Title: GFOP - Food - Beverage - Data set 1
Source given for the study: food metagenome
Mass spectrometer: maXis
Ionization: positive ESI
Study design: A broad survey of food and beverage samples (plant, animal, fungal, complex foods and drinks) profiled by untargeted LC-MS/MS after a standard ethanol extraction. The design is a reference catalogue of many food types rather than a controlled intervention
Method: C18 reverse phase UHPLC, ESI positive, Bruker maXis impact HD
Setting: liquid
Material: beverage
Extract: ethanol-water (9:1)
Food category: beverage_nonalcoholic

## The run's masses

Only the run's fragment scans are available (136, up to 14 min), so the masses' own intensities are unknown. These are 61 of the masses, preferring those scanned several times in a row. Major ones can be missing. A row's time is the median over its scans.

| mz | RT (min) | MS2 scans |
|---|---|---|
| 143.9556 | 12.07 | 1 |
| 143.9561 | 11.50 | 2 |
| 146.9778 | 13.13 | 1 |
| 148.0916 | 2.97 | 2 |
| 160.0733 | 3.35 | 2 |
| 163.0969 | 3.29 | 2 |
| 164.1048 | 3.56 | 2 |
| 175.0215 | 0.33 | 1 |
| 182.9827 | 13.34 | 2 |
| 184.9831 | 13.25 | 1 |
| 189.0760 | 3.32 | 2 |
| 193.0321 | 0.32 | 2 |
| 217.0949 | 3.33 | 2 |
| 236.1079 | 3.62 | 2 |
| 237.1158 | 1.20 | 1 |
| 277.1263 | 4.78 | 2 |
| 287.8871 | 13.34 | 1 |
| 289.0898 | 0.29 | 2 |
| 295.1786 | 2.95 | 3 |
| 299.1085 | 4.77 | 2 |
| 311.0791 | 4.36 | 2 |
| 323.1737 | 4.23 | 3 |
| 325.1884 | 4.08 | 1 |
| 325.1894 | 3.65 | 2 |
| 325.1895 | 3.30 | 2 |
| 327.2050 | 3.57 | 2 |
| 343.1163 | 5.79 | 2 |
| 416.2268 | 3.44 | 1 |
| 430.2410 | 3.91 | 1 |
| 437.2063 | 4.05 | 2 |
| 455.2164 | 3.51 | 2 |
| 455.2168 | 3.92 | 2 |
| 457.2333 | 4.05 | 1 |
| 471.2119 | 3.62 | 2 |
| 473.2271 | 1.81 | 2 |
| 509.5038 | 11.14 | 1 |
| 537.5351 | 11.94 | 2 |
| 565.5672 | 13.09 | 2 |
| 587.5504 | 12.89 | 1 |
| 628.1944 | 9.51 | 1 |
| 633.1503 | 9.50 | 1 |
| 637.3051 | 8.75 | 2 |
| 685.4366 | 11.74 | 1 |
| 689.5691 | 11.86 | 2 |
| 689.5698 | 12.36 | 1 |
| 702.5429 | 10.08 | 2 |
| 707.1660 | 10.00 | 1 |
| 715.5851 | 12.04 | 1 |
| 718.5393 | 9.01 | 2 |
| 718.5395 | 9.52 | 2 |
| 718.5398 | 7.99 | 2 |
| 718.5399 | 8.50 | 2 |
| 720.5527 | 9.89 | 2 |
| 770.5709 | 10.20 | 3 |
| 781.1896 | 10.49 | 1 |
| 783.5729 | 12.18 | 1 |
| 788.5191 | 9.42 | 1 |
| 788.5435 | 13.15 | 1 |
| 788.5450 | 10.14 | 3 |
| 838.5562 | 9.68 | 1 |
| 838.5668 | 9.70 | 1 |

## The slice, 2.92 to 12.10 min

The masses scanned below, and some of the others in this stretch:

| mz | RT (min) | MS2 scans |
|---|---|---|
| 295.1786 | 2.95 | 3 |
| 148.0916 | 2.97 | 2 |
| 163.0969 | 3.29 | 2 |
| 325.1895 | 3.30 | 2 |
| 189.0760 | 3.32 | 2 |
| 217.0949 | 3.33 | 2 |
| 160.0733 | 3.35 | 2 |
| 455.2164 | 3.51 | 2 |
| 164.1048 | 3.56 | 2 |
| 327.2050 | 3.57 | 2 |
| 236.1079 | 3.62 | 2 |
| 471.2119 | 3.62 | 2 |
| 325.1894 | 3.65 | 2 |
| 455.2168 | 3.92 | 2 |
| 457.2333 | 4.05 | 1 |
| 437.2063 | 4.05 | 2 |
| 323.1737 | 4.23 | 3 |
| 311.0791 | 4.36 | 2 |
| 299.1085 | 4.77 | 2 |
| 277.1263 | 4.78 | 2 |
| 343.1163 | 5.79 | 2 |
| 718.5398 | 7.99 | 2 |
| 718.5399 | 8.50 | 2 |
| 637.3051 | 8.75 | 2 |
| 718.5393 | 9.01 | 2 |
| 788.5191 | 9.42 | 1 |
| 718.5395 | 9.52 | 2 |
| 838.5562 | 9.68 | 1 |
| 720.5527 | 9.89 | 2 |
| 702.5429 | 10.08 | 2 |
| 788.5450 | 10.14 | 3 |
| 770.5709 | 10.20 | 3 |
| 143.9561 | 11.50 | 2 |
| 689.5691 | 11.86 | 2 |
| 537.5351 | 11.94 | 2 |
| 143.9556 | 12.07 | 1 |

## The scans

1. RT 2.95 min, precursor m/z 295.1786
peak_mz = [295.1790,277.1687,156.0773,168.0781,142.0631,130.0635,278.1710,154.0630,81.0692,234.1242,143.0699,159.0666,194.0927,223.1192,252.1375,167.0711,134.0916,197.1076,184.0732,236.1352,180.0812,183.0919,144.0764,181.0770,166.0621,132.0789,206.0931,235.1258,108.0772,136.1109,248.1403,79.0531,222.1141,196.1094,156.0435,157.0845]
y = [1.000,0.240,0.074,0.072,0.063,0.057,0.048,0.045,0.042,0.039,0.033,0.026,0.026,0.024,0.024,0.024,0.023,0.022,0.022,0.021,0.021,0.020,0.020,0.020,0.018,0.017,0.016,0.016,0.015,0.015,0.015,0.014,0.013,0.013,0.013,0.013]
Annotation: [M+H]+ of C19H22N2O; best candidate, uncertain: cinchonine, C=CC1CN2CCC1CC2C(O)c1ccnc2ccccc12.

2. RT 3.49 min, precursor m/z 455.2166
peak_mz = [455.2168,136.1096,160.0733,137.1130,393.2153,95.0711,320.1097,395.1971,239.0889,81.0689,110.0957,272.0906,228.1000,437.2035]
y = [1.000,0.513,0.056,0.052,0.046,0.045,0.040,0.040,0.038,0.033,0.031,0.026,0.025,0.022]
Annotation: Best ion formula, uncertain: C25H31N2O6+. Another ion of the same compound would help confirm this.

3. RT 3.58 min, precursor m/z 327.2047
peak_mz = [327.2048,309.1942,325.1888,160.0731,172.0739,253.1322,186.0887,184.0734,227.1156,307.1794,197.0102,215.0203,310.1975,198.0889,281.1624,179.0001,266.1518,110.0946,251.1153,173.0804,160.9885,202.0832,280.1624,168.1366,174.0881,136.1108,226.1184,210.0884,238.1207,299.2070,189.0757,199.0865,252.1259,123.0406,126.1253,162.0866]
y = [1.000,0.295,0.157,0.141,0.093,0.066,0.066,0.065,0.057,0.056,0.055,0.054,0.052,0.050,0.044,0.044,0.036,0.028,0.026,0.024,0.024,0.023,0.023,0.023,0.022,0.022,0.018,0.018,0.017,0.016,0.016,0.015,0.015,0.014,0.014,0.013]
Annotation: [M+H]+ of C20H26N2O2; best candidate, uncertain: hydroquinidine, CCC1CN2CCC1CC2C(O)c1ccnc2ccc(OC)cc12.

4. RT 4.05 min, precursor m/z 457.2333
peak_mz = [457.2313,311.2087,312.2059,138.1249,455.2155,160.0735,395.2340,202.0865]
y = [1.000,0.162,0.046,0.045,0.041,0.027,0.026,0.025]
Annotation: Best ion formula, uncertain: C25H33N2O6+. This scan alone may not settle the call.
Peaks:
  m/z 202.0865 C12H12NO2+
  m/z 395.2340 C24H31N2O3+ (loss of CH2O3)
  m/z 457.2313 C25H33N2O6+ precursor

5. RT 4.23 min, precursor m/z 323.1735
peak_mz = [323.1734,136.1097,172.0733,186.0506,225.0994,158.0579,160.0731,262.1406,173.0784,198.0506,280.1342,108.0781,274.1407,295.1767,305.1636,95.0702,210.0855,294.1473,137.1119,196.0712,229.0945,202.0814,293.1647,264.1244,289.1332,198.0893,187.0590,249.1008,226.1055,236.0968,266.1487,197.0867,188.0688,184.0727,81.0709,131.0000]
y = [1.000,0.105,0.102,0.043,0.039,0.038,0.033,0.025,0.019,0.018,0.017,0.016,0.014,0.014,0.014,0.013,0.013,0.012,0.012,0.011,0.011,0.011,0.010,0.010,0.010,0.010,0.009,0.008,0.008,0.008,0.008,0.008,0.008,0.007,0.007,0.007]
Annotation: Best ion formula, uncertain: C20H23N2O2+.

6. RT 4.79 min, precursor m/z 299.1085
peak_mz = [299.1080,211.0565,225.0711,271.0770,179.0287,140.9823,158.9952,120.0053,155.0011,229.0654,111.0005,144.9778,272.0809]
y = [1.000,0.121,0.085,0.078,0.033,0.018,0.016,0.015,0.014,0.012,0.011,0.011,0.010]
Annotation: Likely Triethyl citrate, CCOC(=O)CC(O)(CC(=O)OCC)C(=O)OCC or a close isomer (C12H20O7, [M+Na]+). This scan alone may not settle the call.
Peaks:
  m/z 144.9778 C4HO6+
  m/z 211.0565 C8H12NaO5+ (loss of C4H8O2)
  m/z 225.0711 C9H14NaO5+ (loss of C3H6O2)
  m/z 271.0770 C10H16NaO7+ (loss of C2H4)
  m/z 299.1080 C12H20NaO7+ precursor
Candidates for C12H20O7 [M+Na]+, with the chance of each:
  Triethyl citrate, CCOC(=O)CC(O)(CC(=O)OCC)C(=O)OCC 42%
  something else 58%

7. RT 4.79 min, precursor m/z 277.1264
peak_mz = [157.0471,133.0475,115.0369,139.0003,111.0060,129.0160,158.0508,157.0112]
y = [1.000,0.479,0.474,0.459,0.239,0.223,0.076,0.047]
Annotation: Appears at about the same time as scan 6, and together they fit one molecule, C12H20O7, as [M+Na]+ there and [M+H]+ here. That would make the ion C12H21O7+.

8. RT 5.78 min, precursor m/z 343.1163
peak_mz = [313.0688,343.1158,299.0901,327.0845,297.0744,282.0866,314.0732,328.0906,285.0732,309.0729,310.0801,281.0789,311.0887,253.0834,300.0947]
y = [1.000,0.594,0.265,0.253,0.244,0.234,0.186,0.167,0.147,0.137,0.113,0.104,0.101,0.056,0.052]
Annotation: [M+H]+ of C19H18O6: Scutellarein tetramethyl ether, COc1ccc(-c2cc(=O)c3c(OC)c(OC)c(OC)cc3o2)cc1, or an isomer much like it. Class: Flavonoids.
Peaks:
  m/z 253.0834 C16H13O3+ (loss of C3H6O3)
  m/z 281.0789 C17H13O4+ (loss of C2H6O2)
  m/z 285.0732 C16H13O5+ (loss of C3H6O)
  m/z 297.0744 C17H13O5+ (loss of C2H6O)
  m/z 299.0901 C17H15O5+ (loss of C2H4O)
  m/z 309.0729 C18H13O5+
  m/z 311.0887 C18H15O5+ (loss of CH4O)
  m/z 313.0688 C17H13O6+ (loss of C2H6)
  m/z 327.0845 C18H15O6+ (loss of CH4)
  m/z 343.1158 C19H19O6+ precursor
Candidates for C19H18O6 [M+H]+, with the chance of each:
  Scutellarein tetramethyl ether, COc1ccc(-c2cc(=O)c3c(OC)c(OC)c(OC)cc3o2)cc1 40%
  2-(4-hydroxy-3-methylphenyl)-5,6,7-trimethoxychromen-4-one, COc1cc2oc(-c3ccc(O)c(C)c3)cc(=O)c2c(OC)c1OC 3%
  something else 57%

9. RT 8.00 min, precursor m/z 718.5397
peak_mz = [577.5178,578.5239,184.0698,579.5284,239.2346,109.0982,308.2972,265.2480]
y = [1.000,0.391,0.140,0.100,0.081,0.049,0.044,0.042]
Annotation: Ion formula C39H77NO8P+; adduct and structure open. Class: Glycerophospholipids.
Peaks:
  m/z 239.2346 C16H31O+
  m/z 308.2972 C20H38NO+
  m/z 577.5178 C37H69O4+

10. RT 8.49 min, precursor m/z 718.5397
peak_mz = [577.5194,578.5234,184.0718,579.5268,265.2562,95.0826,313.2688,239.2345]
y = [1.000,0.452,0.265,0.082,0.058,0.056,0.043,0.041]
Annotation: Ion formula C39H77NO8P+; adduct and structure open. Class: Glycerophospholipids.
Peaks:
  m/z 184.0718 C5H15NO4P+
  m/z 239.2345 C16H31O+
  m/z 577.5194 C37H69O4+

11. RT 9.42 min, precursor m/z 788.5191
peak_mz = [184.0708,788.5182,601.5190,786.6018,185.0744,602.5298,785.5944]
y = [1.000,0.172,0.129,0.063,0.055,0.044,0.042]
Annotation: Ion formula C43H76NNaO8P+; adduct and structure open. Class: Glycerophospholipids. Another ion of the same compound would help confirm this.

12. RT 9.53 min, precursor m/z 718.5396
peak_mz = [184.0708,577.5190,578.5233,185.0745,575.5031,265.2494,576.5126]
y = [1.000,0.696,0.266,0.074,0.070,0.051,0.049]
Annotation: Ion formula C39H77NO8P+; adduct and structure open.

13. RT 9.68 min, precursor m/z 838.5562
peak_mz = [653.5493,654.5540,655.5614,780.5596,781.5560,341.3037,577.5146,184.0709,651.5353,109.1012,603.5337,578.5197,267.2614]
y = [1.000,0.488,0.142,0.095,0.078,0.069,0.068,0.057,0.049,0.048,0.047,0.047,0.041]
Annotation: C46H81NO10P+; most likely C46H80NO10P as [M+H]+. No structure assigned. Class: Glycerophospholipids.
Peaks:
  m/z 109.1012 C8H13+
  m/z 341.3037 C21H41O3+
  m/z 603.5337 C39H71O4+

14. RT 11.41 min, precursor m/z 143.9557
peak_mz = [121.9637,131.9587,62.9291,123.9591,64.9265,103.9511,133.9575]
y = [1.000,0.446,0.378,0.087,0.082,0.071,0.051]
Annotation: Likely inorganic or metal-containing ion.

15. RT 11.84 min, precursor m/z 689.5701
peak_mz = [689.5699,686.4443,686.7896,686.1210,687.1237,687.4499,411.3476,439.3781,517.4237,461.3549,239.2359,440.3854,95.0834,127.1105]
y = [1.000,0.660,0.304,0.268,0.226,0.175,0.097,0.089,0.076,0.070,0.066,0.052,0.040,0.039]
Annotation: Ion formula C41H78NaO6+; adduct and structure open. Some main peaks are unassigned, so the spectrum may be mixed.

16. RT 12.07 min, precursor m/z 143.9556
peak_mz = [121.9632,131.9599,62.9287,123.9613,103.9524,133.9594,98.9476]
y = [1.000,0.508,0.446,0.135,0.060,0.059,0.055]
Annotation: Likely inorganic or metal-containing ion.

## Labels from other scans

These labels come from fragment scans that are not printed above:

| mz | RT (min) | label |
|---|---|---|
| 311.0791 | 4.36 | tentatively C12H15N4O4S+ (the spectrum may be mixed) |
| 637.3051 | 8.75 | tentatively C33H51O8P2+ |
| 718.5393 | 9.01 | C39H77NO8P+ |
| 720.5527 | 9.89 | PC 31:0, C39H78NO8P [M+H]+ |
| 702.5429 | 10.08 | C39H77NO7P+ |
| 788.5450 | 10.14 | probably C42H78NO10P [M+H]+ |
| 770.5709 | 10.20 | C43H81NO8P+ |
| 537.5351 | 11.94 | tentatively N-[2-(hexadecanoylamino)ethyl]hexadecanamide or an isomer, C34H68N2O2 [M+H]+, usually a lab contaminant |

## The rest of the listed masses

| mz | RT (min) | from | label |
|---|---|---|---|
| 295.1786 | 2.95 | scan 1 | tentatively cinchonine, C19H22N2O [M+H]+ |
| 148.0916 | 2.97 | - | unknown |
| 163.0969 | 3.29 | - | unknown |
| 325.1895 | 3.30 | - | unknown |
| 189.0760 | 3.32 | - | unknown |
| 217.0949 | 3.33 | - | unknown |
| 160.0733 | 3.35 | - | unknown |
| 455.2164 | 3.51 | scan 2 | tentatively C25H31N2O6+ |
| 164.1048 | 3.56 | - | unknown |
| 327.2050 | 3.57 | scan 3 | tentatively hydroquinidine, C20H26N2O2 [M+H]+ |
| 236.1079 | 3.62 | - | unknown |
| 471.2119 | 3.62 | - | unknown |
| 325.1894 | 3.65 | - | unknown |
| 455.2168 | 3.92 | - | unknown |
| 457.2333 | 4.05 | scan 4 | tentatively C25H33N2O6+ |
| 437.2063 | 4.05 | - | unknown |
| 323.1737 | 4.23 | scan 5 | tentatively C20H23N2O2+ |
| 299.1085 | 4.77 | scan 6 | likely Triethyl citrate or an isomer, C12H20O7 [M+Na]+, usually a lab contaminant |
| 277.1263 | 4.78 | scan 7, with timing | probably [M+H]+ of the molecule that gives 299.1085 (likely Triethyl citrate or an isomer), usually a lab contaminant |
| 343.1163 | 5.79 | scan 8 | Scutellarein tetramethyl ether or an isomer, C19H18O6 [M+H]+ |
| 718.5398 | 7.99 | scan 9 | C39H77NO8P+ |
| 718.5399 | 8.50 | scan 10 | C39H77NO8P+ |
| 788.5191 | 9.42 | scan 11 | probably C43H76NNaO8P+ |
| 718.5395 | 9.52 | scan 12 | probably C39H77NO8P+ |
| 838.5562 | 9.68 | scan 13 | probably C46H80NO10P [M+H]+ |
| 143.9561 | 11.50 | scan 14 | probably an inorganic or metal-containing ion |
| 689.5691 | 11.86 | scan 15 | probably C41H78NaO6+ (the spectrum may be mixed) |
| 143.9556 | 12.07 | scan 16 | probably an inorganic or metal-containing ion |

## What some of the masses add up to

- At 4.77 min, 2 masses probably come from one molecule, likely Triethyl citrate or an isomer (C12H20O7), usually a lab contaminant: 299.1085 [M+Na]+ and 277.1263 [M+H]+.